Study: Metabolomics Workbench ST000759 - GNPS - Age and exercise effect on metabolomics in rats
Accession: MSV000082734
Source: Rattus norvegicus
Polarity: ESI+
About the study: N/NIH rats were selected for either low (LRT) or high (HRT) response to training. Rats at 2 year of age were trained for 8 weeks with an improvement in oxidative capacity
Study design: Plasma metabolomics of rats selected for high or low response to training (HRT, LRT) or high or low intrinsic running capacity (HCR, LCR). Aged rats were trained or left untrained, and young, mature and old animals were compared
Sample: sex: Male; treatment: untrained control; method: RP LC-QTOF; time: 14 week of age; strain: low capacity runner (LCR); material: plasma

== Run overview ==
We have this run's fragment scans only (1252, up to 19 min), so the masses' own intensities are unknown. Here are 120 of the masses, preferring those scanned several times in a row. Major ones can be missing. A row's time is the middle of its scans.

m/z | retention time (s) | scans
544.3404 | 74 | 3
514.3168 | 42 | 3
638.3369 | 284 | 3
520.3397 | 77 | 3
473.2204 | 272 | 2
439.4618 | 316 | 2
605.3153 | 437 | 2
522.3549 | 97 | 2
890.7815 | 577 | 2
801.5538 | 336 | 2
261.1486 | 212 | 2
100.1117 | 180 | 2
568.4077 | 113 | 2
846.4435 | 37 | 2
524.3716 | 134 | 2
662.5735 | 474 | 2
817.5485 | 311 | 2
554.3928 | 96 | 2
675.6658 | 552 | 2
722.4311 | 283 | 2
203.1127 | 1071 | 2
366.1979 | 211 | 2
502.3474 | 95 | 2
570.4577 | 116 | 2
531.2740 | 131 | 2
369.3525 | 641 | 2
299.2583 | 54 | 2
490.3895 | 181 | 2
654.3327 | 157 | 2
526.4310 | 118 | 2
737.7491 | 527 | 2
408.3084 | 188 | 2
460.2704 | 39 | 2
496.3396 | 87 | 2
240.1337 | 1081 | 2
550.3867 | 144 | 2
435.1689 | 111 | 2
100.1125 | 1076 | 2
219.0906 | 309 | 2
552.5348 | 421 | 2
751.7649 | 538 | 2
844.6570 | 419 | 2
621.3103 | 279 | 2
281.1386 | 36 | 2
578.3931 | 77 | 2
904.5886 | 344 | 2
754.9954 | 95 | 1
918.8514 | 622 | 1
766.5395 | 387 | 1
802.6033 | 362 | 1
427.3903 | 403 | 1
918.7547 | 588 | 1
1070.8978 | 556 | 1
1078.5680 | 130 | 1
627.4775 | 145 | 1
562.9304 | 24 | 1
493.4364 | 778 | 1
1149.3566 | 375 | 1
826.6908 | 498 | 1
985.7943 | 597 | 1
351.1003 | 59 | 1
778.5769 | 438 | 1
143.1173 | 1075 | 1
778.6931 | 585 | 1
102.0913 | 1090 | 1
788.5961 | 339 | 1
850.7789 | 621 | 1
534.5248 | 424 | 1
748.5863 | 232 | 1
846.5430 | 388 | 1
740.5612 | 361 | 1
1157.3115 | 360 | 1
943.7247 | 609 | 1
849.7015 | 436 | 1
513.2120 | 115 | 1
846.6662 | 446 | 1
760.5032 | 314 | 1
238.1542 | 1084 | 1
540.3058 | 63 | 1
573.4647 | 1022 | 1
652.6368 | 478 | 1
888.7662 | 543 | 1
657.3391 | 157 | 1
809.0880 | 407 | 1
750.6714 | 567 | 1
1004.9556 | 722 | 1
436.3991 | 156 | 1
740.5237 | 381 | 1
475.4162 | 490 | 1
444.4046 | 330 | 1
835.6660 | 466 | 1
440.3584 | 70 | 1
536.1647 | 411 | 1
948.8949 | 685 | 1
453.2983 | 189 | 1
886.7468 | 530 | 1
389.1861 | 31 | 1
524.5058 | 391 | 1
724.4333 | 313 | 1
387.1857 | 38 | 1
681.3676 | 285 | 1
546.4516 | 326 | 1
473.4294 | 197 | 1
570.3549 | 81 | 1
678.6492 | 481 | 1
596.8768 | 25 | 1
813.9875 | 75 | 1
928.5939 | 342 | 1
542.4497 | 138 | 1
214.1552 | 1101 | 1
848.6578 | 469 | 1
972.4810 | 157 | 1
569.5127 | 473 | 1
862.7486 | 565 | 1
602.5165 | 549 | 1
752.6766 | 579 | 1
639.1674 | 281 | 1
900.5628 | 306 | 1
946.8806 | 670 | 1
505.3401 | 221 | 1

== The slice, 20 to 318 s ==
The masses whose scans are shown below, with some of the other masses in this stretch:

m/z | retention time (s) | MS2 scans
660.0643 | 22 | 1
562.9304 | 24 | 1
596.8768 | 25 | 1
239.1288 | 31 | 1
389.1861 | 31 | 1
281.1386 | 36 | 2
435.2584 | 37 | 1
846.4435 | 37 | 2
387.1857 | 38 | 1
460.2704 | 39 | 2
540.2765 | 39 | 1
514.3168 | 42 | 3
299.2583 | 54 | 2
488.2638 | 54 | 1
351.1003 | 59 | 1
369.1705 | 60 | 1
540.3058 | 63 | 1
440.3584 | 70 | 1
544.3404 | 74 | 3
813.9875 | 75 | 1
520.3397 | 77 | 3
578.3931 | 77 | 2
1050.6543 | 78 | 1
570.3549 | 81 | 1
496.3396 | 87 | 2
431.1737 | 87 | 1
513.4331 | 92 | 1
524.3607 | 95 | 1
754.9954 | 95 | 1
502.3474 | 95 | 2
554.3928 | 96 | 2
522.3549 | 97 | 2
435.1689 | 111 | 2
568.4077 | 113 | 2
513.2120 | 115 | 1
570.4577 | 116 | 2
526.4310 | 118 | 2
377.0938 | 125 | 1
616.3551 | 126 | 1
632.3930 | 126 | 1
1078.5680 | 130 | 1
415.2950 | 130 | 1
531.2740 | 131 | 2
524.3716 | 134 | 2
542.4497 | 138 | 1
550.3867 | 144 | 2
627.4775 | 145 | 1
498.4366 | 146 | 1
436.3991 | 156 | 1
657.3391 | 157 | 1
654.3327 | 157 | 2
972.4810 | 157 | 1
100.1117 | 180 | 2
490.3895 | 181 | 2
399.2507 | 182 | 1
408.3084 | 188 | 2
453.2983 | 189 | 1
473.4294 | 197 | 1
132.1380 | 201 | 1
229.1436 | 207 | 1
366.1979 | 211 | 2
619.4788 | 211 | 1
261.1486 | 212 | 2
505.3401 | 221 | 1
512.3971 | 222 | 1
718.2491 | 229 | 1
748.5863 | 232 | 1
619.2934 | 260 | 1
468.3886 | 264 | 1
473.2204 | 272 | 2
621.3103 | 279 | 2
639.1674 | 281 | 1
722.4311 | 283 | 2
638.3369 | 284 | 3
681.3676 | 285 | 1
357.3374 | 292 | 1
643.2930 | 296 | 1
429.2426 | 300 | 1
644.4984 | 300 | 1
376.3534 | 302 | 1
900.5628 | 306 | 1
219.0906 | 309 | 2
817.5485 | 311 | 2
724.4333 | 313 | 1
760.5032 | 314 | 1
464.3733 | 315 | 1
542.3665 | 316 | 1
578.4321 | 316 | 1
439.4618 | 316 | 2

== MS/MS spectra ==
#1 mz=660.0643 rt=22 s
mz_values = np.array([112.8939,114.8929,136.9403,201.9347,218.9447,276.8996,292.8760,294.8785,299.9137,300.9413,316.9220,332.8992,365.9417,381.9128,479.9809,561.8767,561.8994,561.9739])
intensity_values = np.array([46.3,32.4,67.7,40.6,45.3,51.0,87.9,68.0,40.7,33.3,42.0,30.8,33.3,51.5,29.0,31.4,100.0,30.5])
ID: Likely inorganic or metal-containing ion.

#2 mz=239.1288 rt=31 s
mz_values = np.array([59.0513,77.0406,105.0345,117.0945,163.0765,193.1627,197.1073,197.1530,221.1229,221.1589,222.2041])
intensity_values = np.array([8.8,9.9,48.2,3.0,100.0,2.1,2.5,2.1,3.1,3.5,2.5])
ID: Tentative formulas, best first: C13H19O4+, score 0.33. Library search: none.

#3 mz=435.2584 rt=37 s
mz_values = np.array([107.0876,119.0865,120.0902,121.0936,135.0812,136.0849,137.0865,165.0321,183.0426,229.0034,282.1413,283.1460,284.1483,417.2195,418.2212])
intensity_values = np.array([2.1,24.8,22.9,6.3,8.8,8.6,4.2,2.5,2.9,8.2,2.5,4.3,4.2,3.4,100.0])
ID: By mass alone: 135.0812 C9H11O+, 119.0865 C9H11+. No confident formula. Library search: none.

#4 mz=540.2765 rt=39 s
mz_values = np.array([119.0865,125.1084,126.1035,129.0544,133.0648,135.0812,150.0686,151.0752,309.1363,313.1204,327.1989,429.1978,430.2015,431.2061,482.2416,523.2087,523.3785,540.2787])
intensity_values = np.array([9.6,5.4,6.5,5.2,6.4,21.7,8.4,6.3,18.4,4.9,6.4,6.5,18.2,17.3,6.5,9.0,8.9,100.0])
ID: By mass alone: 135.0812 C9H11O+, 125.1084 C7H13N2+, 119.0865 C9H11+. No confident formula. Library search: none.

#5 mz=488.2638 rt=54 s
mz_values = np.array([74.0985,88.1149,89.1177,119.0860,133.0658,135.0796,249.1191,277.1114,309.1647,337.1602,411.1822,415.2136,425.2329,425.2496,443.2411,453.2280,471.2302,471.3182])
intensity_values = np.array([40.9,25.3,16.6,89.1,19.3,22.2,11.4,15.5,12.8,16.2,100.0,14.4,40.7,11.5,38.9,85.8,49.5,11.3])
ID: Precursor loses H2O + NH3 to 453.2280, CH3NO to 443.2411. By mass alone: 119.0860 C9H11+. No confident formula. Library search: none.

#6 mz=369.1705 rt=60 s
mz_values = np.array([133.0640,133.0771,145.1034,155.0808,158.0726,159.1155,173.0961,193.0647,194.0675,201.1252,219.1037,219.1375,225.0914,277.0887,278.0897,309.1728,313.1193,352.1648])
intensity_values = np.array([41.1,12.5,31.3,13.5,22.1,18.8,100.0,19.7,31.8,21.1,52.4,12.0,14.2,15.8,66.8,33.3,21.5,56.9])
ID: Tentative composition C22H25O5+.

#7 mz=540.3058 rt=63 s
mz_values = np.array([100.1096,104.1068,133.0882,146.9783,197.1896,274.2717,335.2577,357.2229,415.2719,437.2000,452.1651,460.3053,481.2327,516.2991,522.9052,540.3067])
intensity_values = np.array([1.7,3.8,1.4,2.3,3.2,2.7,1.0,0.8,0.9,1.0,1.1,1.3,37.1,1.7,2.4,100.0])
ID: Ion C26H48NNaO7P+, likely [M+Na]+ of C26H48NO7P; structure open. Class: Glycerophospholipids.
Peaks:
  104.1068 C5H14NO+
  197.1896 C13H25O+
  481.2327 C23H39NaO7P+ (C3H9N lost)
  540.3067 precursor

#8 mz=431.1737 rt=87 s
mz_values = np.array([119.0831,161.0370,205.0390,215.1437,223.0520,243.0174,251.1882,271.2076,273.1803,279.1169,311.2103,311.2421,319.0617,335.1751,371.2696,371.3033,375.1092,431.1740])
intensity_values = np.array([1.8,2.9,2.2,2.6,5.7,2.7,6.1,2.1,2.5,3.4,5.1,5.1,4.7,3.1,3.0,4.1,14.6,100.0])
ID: No confident formula. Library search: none.

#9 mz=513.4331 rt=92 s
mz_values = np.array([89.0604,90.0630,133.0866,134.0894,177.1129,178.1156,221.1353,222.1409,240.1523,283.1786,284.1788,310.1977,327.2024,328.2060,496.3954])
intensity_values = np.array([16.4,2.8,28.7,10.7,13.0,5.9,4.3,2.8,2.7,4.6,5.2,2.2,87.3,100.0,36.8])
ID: By mass alone: 133.0866 C6H13O3+, 89.0604 C4H9O2+. Often a marker: 133.0866 (polyethylene glycol unit), 89.0604 (polyethylene glycol unit); isomers are possible. No confident formula. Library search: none.

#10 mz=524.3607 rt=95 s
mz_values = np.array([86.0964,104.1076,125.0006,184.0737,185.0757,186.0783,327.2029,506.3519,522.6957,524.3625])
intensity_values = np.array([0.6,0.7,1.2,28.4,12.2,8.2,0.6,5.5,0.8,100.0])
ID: Tentative composition C26H53NO7P+. Class: Glycerophospholipids. The selected precursor is its M+2 isotope peak.

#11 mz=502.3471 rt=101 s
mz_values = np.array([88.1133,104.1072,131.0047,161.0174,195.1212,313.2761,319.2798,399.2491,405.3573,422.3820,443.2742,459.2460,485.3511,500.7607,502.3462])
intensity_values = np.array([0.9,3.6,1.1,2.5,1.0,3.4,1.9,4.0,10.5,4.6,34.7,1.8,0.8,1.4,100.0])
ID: Precursor loses C3H9N to 443.2742, HPO3 to 422.3820. By mass alone: 104.1072 C5H14NO+. No confident formula. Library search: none.

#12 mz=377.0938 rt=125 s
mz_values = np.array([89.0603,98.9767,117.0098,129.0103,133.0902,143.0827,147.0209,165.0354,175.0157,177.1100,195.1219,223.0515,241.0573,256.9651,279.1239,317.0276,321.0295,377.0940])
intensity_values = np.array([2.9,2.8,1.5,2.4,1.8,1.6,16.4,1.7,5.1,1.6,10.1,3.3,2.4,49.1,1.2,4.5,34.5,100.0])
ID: Likely iron adduct ion: FeC17H23NO5+.

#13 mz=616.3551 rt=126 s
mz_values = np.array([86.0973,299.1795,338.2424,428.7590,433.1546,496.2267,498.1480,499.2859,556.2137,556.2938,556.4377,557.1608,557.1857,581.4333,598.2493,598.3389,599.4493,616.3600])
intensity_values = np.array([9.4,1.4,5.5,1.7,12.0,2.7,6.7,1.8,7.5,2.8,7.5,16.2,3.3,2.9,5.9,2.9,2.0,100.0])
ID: By mass alone: 86.0973 C5H12N+. Often a marker: 86.0973 (leucine or isoleucine immonium); isomers are possible. No confident formula. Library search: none.

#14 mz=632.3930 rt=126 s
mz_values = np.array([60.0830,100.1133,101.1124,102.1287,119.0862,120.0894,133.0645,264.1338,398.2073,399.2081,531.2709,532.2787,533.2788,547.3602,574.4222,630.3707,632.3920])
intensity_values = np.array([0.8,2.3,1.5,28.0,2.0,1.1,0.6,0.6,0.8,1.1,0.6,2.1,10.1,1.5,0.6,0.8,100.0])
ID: By mass alone: 119.0862 C9H11+, 102.1287 C6H16N+. No confident formula. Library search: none.

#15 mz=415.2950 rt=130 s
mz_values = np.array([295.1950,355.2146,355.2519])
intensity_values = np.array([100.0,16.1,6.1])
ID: Tentative formulas, best first: C25H39N2O3+, score 0.15. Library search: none.

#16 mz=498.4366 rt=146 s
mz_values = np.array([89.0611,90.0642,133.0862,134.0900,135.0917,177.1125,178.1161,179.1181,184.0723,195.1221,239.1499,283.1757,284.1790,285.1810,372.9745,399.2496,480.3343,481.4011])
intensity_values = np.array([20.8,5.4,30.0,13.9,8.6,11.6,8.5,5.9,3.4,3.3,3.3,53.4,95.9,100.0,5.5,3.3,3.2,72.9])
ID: By mass alone: 135.0917 C8H11N2+, 133.0862 C6H13O3+. Often a marker: 133.0862 (polyethylene glycol unit); isomers are possible. No confident formula. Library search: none.

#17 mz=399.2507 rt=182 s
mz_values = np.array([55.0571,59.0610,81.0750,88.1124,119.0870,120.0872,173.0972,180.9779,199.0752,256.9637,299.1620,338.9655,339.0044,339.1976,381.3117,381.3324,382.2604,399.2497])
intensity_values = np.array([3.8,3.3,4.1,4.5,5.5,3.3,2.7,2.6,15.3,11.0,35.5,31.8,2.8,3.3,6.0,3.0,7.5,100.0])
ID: Best structure, with high confidence: Tri(butoxyethyl)phosphate, CCCCOCCOP(=O)(OCCOCCCC)OCCOCCCC (C18H39O7P, [M+H]+).

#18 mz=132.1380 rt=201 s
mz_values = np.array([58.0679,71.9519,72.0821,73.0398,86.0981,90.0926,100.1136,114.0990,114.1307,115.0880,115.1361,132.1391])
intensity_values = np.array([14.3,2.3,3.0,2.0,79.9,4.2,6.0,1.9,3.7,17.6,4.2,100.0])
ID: Tentative composition C7H18NO+. The call may need more than this one scan. Much of the strong signal is not assigned to this ion.

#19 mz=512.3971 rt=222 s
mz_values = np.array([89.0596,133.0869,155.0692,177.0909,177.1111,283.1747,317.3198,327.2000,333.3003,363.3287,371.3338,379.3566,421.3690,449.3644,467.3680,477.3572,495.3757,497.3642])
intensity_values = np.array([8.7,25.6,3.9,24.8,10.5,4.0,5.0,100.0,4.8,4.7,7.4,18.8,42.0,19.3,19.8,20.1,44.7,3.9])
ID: Tentative composition C29H54NO6+. A better scan would help confirm this.

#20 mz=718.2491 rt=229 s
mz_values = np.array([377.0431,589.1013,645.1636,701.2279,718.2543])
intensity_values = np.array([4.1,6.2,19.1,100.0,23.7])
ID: Tentative formulas, best first: C38H40NO13+, score 0.32. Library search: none.

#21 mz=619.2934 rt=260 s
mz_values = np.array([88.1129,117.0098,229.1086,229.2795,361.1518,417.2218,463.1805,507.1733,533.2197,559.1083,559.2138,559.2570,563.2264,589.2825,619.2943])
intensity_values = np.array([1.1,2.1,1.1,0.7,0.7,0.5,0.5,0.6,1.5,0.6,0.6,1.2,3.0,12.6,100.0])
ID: Precursor loses CH2O to 589.2825. By mass alone: 88.1129 C5H14N+. No confident formula. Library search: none.

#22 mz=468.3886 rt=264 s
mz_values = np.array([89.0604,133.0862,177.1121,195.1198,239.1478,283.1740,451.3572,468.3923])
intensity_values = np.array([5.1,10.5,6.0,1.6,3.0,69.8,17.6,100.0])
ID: By mass alone: 133.0862 C6H13O3+, 89.0604 C4H9O2+. Often a marker: 133.0862 (polyethylene glycol unit); isomers are possible. No confident formula. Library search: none.

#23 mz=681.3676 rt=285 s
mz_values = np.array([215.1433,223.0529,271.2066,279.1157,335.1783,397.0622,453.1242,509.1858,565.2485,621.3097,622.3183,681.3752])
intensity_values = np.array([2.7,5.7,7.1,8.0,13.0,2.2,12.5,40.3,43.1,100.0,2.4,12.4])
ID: Tentative formulas, best first: C30H58NaO15+, score 0.14. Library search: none.

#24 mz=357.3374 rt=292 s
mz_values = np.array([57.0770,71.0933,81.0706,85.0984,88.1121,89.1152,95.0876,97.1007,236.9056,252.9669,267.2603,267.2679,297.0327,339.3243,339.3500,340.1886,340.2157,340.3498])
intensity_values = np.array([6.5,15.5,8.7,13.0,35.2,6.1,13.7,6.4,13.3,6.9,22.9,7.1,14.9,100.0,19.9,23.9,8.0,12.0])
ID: By mass alone: 97.1007 C7H13+, 88.1121 C5H14N+, 81.0706 C6H9+. No confident formula. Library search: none.

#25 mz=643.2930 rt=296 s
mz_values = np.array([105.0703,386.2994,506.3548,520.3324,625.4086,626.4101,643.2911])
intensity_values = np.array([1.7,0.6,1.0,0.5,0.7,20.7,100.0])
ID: The ion is C33H50NaO7P2+. This ion alone may not settle the call.

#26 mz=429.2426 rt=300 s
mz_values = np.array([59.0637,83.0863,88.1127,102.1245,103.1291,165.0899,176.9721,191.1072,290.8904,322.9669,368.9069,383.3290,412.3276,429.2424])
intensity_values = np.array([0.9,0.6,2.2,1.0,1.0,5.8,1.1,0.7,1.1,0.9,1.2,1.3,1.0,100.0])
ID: By mass alone: 88.1127 C5H14N+, 83.0863 C6H11+. No confident formula. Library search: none.

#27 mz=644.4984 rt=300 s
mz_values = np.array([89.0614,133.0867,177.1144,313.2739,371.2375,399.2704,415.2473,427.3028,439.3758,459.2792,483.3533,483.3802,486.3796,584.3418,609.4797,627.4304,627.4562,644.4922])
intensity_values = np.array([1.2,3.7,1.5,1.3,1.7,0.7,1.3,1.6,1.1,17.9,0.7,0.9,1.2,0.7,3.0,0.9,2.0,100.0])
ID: Ion C32H70NO11+, likely [M+NH4]+ of C32H66O11; structure open. Class: Organooxygen compounds.
Structure candidates for C32H66O11 [M+NH4]+, most likely first:
  CCCCCCCCCCCCOCCOCCOCCOCCOCCOCCOCCOCCOCCOCCO, p=23%
  CCCCCCCCCCC(C)OCCOCCOCCOCCOCCOCCOCCOCCOCCOCCO (in silico), p=3%
  not listed, p=74%
Peaks:
  133.0867 C6H13O3+
  313.2739 C19H37O3+
  459.2792 C20H43O11+ (C12H27N lost)
  644.4922 precursor

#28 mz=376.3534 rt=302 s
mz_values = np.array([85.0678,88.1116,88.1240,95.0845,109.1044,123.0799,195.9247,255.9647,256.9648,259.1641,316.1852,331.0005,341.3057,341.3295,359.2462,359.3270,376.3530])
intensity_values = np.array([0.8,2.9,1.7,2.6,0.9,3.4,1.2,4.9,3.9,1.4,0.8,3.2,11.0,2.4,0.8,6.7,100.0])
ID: Precursor loses NH3 to 359.3270. By mass alone: 88.1116 C5H14N+. No confident formula. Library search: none.

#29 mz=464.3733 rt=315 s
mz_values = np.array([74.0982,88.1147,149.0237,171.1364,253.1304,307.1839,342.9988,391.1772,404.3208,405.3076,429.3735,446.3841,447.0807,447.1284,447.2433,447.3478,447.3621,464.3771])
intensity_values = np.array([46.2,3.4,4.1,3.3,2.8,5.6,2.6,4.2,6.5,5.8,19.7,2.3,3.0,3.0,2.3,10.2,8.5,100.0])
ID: Tentative composition C28H50NO4+. A better scan would help confirm this.

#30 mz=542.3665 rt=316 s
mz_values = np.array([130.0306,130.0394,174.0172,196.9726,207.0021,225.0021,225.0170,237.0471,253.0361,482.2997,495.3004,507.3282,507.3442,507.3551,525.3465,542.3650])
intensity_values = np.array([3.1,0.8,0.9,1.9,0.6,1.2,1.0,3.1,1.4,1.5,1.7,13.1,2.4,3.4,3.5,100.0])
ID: Precursor loses H2O + NH3 to 507.3282. By mass alone: 130.0394 C7H4N3+. No confident formula. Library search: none.

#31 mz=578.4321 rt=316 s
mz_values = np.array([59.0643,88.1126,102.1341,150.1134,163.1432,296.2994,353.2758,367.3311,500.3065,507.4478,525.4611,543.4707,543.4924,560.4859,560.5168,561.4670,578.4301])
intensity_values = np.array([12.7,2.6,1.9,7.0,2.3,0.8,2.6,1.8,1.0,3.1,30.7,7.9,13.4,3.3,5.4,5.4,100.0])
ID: By mass alone: 150.1134 C6H16NO3+, 88.1126 C5H14N+. No confident formula. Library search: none.

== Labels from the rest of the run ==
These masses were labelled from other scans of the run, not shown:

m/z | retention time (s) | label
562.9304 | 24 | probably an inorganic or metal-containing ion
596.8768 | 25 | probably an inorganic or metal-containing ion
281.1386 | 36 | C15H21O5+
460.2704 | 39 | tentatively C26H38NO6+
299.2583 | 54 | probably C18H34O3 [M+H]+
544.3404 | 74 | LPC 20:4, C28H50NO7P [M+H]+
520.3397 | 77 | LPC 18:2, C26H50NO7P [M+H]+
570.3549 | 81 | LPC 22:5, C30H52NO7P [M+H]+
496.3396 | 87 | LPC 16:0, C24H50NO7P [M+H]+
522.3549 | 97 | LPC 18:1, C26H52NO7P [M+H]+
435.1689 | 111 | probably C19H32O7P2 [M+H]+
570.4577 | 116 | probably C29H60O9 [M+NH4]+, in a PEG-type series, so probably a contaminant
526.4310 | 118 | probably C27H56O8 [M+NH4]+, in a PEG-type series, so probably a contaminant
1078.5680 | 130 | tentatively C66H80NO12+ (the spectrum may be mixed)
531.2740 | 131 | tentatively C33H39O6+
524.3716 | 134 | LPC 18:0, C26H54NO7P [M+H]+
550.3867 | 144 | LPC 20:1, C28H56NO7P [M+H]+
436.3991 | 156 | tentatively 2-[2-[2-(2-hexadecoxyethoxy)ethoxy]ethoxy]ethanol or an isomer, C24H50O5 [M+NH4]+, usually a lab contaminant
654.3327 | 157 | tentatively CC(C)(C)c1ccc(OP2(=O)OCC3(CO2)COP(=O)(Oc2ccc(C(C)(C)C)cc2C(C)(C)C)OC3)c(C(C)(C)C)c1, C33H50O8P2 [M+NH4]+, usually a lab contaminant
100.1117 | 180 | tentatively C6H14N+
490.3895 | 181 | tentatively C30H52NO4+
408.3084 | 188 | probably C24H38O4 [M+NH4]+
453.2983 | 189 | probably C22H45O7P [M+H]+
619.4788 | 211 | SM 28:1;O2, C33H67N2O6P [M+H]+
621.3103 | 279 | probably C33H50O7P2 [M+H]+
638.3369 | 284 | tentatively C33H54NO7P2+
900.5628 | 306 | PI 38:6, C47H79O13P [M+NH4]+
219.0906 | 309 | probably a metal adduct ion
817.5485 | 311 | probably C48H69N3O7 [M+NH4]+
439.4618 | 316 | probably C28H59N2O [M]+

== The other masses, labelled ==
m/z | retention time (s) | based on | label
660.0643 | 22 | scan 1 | probably an inorganic or metal-containing ion
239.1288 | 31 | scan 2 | no label
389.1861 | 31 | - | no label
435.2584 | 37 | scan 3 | no label
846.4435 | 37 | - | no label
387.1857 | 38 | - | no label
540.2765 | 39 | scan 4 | no label
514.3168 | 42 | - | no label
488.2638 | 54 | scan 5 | no label
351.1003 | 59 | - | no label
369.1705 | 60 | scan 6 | tentatively C22H25O5+
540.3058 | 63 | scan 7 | probably C26H48NO7P [M+Na]+
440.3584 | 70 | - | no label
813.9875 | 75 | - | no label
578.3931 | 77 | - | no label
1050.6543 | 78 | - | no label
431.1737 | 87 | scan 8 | no label
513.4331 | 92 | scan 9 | no label
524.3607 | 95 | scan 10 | perhaps an isotope peak of C26H53NO7P+
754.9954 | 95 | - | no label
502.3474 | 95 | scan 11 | no label
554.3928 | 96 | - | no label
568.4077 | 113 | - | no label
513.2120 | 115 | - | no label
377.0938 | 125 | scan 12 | probably an iron adduct ion
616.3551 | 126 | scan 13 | no label
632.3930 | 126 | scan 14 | no label
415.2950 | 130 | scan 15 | no label
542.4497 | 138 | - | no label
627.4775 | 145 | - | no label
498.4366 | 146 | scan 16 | no label
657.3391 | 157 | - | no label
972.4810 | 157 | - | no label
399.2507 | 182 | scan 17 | likely Tri(butoxyethyl)phosphate, C18H39O7P [M+H]+, usually a lab contaminant
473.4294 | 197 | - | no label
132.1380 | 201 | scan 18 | tentatively C7H18NO+ (the spectrum may be mixed)
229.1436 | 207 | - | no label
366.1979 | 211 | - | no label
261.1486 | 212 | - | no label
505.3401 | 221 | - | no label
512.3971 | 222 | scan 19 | tentatively C29H54NO6+
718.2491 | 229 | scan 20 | no label
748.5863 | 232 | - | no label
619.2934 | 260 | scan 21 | no label
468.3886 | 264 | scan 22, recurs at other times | no label (perhaps background, or a peak's tail)
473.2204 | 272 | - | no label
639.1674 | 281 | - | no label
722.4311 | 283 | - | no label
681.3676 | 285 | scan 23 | no label
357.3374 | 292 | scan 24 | no label
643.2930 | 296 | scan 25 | probably C33H50NaO7P2+
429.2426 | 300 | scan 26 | no label
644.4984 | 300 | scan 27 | probably C32H66O11 [M+NH4]+
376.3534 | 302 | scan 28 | no label
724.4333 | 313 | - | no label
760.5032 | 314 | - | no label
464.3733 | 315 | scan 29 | tentatively C28H50NO4+
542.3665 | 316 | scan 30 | no label
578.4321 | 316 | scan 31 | no label